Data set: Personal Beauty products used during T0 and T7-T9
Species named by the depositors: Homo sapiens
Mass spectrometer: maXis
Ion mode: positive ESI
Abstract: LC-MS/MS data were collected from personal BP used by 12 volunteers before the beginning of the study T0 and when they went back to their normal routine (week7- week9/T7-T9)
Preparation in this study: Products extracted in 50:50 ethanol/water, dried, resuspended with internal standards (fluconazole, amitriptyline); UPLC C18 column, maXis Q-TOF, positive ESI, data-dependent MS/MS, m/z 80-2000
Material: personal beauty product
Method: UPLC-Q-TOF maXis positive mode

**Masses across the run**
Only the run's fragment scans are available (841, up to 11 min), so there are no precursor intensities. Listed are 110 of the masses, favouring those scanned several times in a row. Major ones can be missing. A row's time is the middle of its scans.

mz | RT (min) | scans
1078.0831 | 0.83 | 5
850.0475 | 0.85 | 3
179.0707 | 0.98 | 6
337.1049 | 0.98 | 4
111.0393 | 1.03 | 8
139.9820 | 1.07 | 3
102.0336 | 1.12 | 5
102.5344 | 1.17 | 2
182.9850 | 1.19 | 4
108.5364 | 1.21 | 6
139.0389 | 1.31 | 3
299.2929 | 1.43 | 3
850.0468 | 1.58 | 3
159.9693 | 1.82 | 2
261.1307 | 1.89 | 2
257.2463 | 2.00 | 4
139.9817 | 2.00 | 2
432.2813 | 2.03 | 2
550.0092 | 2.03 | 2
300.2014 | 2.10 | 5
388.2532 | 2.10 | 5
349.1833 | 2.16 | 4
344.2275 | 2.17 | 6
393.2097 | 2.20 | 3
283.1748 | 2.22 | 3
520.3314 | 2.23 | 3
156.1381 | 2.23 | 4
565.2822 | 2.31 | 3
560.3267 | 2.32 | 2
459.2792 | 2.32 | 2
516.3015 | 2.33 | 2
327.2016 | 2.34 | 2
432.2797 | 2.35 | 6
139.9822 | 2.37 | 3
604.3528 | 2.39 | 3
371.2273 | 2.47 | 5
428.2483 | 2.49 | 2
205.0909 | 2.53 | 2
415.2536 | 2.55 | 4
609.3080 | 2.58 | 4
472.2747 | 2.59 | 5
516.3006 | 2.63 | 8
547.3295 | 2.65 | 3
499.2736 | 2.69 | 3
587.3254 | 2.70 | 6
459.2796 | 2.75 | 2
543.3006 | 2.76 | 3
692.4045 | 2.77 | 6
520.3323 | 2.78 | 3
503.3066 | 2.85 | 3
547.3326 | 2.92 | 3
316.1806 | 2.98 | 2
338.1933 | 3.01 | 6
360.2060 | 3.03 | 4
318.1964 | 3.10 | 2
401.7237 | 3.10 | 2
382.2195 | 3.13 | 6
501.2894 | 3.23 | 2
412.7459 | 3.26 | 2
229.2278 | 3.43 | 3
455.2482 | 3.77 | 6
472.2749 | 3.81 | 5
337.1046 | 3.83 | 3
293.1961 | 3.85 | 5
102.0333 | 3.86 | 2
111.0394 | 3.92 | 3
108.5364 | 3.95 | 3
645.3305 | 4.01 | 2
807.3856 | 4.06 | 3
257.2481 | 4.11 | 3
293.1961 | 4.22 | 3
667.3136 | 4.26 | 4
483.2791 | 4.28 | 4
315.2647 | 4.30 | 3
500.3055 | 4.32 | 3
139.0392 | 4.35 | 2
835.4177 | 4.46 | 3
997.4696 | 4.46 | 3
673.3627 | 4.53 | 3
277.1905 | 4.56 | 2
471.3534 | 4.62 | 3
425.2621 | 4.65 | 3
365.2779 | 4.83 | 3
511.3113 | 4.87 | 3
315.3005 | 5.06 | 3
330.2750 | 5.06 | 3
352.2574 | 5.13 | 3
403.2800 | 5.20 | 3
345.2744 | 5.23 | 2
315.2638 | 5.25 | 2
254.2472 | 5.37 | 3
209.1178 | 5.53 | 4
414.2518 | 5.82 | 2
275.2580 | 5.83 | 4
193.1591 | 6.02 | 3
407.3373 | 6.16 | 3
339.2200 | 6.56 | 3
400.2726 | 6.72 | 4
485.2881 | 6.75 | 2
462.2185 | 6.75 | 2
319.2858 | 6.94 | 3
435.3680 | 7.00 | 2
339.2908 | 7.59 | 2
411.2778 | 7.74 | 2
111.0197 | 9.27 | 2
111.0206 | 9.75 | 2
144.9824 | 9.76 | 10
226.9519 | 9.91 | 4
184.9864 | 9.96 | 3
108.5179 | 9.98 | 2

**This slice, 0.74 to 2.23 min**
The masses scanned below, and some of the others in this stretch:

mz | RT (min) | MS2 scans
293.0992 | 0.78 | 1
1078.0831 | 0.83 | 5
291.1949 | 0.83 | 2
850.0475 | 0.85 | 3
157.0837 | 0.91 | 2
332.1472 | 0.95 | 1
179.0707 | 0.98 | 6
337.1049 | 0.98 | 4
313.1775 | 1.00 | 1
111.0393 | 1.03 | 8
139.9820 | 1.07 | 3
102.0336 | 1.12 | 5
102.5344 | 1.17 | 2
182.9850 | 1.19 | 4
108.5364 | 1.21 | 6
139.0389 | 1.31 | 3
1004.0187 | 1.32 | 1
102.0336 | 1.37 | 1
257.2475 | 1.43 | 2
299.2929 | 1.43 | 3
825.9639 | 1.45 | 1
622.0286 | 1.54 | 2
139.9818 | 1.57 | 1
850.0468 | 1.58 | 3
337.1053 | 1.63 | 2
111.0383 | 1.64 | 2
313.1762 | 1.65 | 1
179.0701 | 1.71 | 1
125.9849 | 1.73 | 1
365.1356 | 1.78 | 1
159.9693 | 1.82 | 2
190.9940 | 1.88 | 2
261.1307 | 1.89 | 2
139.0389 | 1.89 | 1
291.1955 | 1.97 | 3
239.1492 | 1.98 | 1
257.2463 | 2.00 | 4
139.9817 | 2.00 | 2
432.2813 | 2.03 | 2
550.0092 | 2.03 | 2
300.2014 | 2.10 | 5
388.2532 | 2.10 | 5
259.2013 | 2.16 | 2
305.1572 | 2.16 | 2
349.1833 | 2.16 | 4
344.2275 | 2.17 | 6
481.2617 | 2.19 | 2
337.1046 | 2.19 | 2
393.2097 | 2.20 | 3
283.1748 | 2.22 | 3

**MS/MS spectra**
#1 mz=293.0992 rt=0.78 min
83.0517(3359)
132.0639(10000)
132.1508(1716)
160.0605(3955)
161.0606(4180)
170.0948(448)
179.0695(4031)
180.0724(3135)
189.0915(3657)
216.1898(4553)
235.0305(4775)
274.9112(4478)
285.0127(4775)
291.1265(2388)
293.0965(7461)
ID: Ion formula probably C10H17N2O8+.

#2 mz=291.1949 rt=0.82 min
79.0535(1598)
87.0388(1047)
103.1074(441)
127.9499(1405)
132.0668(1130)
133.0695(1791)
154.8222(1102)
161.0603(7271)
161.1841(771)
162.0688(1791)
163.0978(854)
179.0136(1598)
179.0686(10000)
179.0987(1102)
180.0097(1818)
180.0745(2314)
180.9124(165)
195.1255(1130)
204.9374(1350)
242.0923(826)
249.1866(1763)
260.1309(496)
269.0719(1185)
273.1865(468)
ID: Ion C18H27O3+, likely [M+H]+ of C18H26O3; structure open.
Ranked candidates for C18H26O3 [M+H]+:
- Octinoxate, CCCCC(CC)COC(=O)C=Cc1ccc(OC)cc1 0.43
- octyl 3-(4-methoxyphenyl)prop-2-enoate, CCCCCCCCOC(=O)C=Cc1ccc(OC)cc1 0.03
- octan-3-yl 3-(4-methoxyphenyl)prop-2-enoate, CCCCCC(CC)OC(=O)C=Cc1ccc(OC)cc1 0.03
- not listed 0.51
Assigned peaks:
- 273.1865 C18H25O2+ (loss of H2O)
- 249.1866 C16H25O2+ (loss of C2H2O)
- 179.0686 C10H11O3+
- 161.0603 C10H9O2+
- 79.0535 C6H7+

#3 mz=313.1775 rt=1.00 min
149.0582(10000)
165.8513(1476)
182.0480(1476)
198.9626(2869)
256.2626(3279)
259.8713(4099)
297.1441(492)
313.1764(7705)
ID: Ion formula probably C18H26NaO3+. Another ion of the same compound would help confirm this.

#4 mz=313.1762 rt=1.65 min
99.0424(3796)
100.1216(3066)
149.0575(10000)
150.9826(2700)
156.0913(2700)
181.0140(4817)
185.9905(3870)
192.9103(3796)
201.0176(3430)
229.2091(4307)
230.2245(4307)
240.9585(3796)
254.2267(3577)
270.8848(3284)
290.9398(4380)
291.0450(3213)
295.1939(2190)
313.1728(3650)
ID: Ion formula probably C18H26NaO3+. Another ion of the same compound would help confirm this. Much of the strong signal is not assigned to this ion.

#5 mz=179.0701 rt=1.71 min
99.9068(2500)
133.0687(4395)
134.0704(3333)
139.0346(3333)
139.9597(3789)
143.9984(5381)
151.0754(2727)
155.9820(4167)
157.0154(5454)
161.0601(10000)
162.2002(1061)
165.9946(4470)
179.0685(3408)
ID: Ion C10H11O3+, likely [M+H]+ of C10H10O3; structure open. Much of the strong signal is not assigned to this ion.

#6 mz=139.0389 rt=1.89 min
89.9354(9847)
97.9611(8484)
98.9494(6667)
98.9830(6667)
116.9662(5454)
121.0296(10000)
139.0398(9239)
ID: Tentatively Salicylic acid, O=C(O)c1ccccc1O (C7H6O3, [M+H]+).

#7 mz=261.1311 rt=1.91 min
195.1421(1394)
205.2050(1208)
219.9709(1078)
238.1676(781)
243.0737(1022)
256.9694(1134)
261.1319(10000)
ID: Ion formula probably C10H22NaO6+. Another ion of the same compound would help confirm this.

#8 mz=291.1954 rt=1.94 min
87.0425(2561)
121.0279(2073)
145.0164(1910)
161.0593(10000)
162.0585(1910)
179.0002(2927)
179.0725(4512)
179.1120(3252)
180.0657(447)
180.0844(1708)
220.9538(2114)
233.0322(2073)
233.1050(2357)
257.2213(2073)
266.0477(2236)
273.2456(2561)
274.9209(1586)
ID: [M+H]+ of C18H26O3; a weak lead is Octinoxate, CCCCC(CC)COC(=O)C=Cc1ccc(OC)cc1 or something close to it. Much of the strong signal is not assigned to this ion.

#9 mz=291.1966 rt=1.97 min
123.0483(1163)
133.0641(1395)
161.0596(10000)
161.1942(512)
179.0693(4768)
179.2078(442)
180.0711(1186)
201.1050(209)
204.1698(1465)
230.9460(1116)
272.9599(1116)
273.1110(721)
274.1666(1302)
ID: [M+H]+ of C18H26O3; a weak lead is Octinoxate, CCCCC(CC)COC(=O)C=Cc1ccc(OC)cc1 or something close to it. Class: Cinnamic acids and derivatives. This scan alone may not settle the call.
Ranked candidates for C18H26O3 [M+H]+:
- Octinoxate, CCCCC(CC)COC(=O)C=Cc1ccc(OC)cc1 0.35
- octyl 3-(4-methoxyphenyl)prop-2-enoate, CCCCCCCCOC(=O)C=Cc1ccc(OC)cc1 0.12
- 2-ethylhexyl (E)-3-[4-(hydroxymethyl)phenyl]prop-2-enoate, CCCCC(CC)COC(=O)C=Cc1ccc(CO)cc1 0.05
- 4-ethylhexyl (E)-3-(4-methoxyphenyl)prop-2-enoate, CCC(CC)CCCOC(=O)C=Cc1ccc(OC)cc1 0.03
- not listed 0.45
Assigned peaks:
- 179.0693 C10H11O3+
- 161.0596 C10H9O2+
- 133.0641 C9H9O+

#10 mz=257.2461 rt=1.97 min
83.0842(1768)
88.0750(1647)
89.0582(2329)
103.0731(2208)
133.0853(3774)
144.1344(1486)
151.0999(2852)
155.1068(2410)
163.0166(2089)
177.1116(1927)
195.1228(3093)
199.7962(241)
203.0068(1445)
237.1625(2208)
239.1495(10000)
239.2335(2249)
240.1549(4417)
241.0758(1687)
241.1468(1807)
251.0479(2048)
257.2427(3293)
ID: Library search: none. Formula: undetermined. Losses from the precursor: H2O to 239.2335. Low-mass fragments fit 89.0582 C4H9O2+, 83.0842 C6H11+.

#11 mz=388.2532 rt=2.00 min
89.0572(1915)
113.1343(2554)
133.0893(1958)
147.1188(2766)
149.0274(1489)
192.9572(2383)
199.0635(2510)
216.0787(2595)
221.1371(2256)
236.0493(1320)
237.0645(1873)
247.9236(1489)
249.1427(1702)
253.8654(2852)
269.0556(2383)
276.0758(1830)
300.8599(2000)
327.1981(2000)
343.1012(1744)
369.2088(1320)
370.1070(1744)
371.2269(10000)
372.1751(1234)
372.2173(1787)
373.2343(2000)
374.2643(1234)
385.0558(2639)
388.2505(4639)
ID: Ion formula probably C16H38NO9+. This scan alone may not settle the call. Much of the strong signal is not assigned to this ion.

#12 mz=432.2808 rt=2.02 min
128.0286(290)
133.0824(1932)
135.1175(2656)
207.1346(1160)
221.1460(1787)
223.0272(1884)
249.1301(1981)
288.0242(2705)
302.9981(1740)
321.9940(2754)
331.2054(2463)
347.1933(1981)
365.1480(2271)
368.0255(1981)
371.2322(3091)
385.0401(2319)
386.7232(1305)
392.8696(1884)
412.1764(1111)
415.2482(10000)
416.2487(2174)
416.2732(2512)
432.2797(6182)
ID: Composition C18H42NO10+; not identified further. This scan alone may not settle the call. Much of the strong signal is not assigned to this ion.

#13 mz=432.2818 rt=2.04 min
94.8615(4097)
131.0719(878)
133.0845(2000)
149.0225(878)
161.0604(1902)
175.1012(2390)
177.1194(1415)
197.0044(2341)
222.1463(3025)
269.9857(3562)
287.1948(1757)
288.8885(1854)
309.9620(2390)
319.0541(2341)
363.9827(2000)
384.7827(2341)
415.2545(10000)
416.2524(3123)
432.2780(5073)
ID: Ion formula probably C18H42NO10+. This scan alone may not settle the call.

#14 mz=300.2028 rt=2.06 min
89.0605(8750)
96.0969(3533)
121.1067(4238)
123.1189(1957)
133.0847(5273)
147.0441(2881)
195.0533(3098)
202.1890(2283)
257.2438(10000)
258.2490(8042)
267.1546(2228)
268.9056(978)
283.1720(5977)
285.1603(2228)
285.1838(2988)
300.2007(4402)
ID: Ion formula probably C12H30NO7+. Another ion of the same compound would help confirm this. Much of the strong signal is not assigned to this ion.

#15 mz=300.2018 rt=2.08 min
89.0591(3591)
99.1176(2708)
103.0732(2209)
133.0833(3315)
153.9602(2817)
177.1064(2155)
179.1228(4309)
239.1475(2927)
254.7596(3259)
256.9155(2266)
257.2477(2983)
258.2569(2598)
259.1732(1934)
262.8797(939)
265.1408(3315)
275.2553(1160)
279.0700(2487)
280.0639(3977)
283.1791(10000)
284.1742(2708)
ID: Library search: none. Formula: undetermined. Low-mass fragments fit 99.1176 C7H15+, 89.0591 C4H9O2+.

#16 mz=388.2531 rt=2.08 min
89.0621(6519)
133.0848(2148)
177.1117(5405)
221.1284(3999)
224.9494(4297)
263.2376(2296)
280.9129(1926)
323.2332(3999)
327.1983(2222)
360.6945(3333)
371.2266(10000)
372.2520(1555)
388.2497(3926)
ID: Likely Octaethylene glycol, OCCOCCOCCOCCOCCOCCOCCOCCO (C16H34O9, [M+NH4]+).

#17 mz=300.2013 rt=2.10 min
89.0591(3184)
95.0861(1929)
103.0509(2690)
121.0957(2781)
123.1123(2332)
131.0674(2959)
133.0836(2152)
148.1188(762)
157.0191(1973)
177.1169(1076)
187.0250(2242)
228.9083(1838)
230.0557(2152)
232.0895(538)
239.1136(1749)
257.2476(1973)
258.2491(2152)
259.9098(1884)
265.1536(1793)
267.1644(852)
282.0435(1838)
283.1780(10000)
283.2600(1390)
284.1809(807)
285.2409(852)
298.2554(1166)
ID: Ion formula probably C12H30NO7+. This scan alone may not settle the call. Much of the strong signal is not assigned to this ion.

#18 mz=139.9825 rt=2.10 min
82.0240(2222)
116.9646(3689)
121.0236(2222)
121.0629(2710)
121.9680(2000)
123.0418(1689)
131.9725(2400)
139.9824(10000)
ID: Likely inorganic or metal-containing ion. This scan alone may not settle the call.

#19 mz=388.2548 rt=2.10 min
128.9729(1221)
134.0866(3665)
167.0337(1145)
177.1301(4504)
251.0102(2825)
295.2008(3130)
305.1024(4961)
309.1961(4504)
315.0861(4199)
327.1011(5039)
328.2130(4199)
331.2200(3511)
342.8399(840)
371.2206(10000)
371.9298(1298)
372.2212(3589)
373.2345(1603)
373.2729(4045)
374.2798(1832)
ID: Ion formula probably C16H38NO9+. This scan alone may not settle the call. Much of the strong signal is not assigned to this ion.

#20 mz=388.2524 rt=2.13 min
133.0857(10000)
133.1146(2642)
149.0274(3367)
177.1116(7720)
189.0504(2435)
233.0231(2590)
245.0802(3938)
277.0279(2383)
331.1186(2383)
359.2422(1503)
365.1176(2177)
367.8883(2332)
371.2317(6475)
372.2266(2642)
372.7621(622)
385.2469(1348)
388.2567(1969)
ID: Ion formula probably C16H38NO9+. This scan alone may not settle the call. Much of the strong signal is not assigned to this ion.

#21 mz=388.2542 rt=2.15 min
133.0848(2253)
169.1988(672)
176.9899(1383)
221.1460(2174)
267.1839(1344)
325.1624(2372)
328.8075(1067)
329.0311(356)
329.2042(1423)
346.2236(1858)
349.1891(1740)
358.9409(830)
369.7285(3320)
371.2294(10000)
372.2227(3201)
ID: Ion formula probably C16H38NO9+. This scan alone may not settle the call.
Assigned peaks:
- 372.2227 C15H34NO9+ (loss of CH4)
- 371.2294 C16H35O9+ (loss of NH3)
- 133.0848 C6H13O3+

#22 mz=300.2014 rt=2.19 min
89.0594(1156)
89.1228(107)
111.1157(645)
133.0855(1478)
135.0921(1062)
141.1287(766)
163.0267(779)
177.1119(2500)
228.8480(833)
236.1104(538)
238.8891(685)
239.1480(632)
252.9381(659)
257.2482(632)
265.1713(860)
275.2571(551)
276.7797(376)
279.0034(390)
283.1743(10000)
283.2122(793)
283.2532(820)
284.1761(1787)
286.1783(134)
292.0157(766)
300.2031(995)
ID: Ion formula probably C12H30NO7+. Another ion of the same compound would help confirm this.
Assigned peaks:
- 300.2031 C12H30NO7+ precursor
- 283.1743 C12H27O7+ (loss of NH3)
- 239.1480 C10H23O6+ (loss of C2H7NO)
- 141.1287 C9H17O+
- 133.0855 C6H13O3+
- 111.1157 C8H15+
- 89.0594 C4H9O2+

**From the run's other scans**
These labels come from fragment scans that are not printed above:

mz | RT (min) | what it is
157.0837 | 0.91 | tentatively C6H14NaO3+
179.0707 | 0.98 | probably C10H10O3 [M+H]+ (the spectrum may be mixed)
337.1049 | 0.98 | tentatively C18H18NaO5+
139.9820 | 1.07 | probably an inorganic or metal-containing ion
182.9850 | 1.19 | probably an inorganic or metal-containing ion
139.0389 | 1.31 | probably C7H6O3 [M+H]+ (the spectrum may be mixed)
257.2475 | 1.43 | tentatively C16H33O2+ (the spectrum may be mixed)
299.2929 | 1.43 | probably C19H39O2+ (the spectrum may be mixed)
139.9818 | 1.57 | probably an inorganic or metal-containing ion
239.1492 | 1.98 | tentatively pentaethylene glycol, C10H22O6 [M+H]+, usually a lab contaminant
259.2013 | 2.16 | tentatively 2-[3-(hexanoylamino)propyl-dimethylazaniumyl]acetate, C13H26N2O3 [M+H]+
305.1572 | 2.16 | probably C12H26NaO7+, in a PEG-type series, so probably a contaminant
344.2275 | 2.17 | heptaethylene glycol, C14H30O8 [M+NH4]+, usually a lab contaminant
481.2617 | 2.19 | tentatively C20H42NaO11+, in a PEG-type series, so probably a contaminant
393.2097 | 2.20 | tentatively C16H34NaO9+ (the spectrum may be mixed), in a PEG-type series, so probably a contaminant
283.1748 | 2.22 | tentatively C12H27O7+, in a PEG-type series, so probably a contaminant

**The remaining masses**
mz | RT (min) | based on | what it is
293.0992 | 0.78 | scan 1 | tentatively C10H17N2O8+
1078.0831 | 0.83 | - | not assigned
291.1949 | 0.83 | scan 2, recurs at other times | probably C18H26O3 [M+H]+ (perhaps background, or a peak's tail)
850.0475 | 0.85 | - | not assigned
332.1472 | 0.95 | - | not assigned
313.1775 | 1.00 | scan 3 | tentatively C18H26NaO3+
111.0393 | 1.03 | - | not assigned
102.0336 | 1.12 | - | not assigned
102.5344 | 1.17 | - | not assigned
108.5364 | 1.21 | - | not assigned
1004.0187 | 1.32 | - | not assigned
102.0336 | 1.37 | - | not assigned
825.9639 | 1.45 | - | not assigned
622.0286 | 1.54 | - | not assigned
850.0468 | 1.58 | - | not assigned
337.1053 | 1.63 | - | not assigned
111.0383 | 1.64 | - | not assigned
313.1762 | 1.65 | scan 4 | tentatively C18H26NaO3+ (the spectrum may be mixed)
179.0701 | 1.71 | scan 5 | probably C10H10O3 [M+H]+ (the spectrum may be mixed)
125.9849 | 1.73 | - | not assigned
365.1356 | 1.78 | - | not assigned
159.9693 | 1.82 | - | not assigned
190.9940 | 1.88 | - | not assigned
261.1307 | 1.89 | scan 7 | tentatively C10H22NaO6+, in a PEG-type series, so probably a contaminant
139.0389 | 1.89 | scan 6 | tentatively Salicylic acid, C7H6O3 [M+H]+
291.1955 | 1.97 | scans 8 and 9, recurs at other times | tentatively Octinoxate or an isomer, C18H26O3 [M+H]+ (the spectrum may be mixed), usually a lab contaminant (perhaps background, or a peak's tail)
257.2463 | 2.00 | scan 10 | not assigned
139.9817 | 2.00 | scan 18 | probably an inorganic or metal-containing ion
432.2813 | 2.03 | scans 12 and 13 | probably C18H42NO10+ (the spectrum may be mixed)
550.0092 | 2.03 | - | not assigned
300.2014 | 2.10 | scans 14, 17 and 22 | tentatively C12H30NO7+ (the spectrum may be mixed)
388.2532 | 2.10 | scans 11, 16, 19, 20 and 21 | likely Octaethylene glycol, C16H34O9 [M+NH4]+, usually a lab contaminant
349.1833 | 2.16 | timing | probably [M+Na]+ of the molecule that gives 344.2275 (heptaethylene glycol), usually a lab contaminant
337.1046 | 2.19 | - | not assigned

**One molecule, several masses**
- At 2.17 min, 2 masses probably come from one molecule, heptaethylene glycol (C14H30O8), usually a lab contaminant: 344.2275 [M+NH4]+ and 349.1833 [M+Na]+.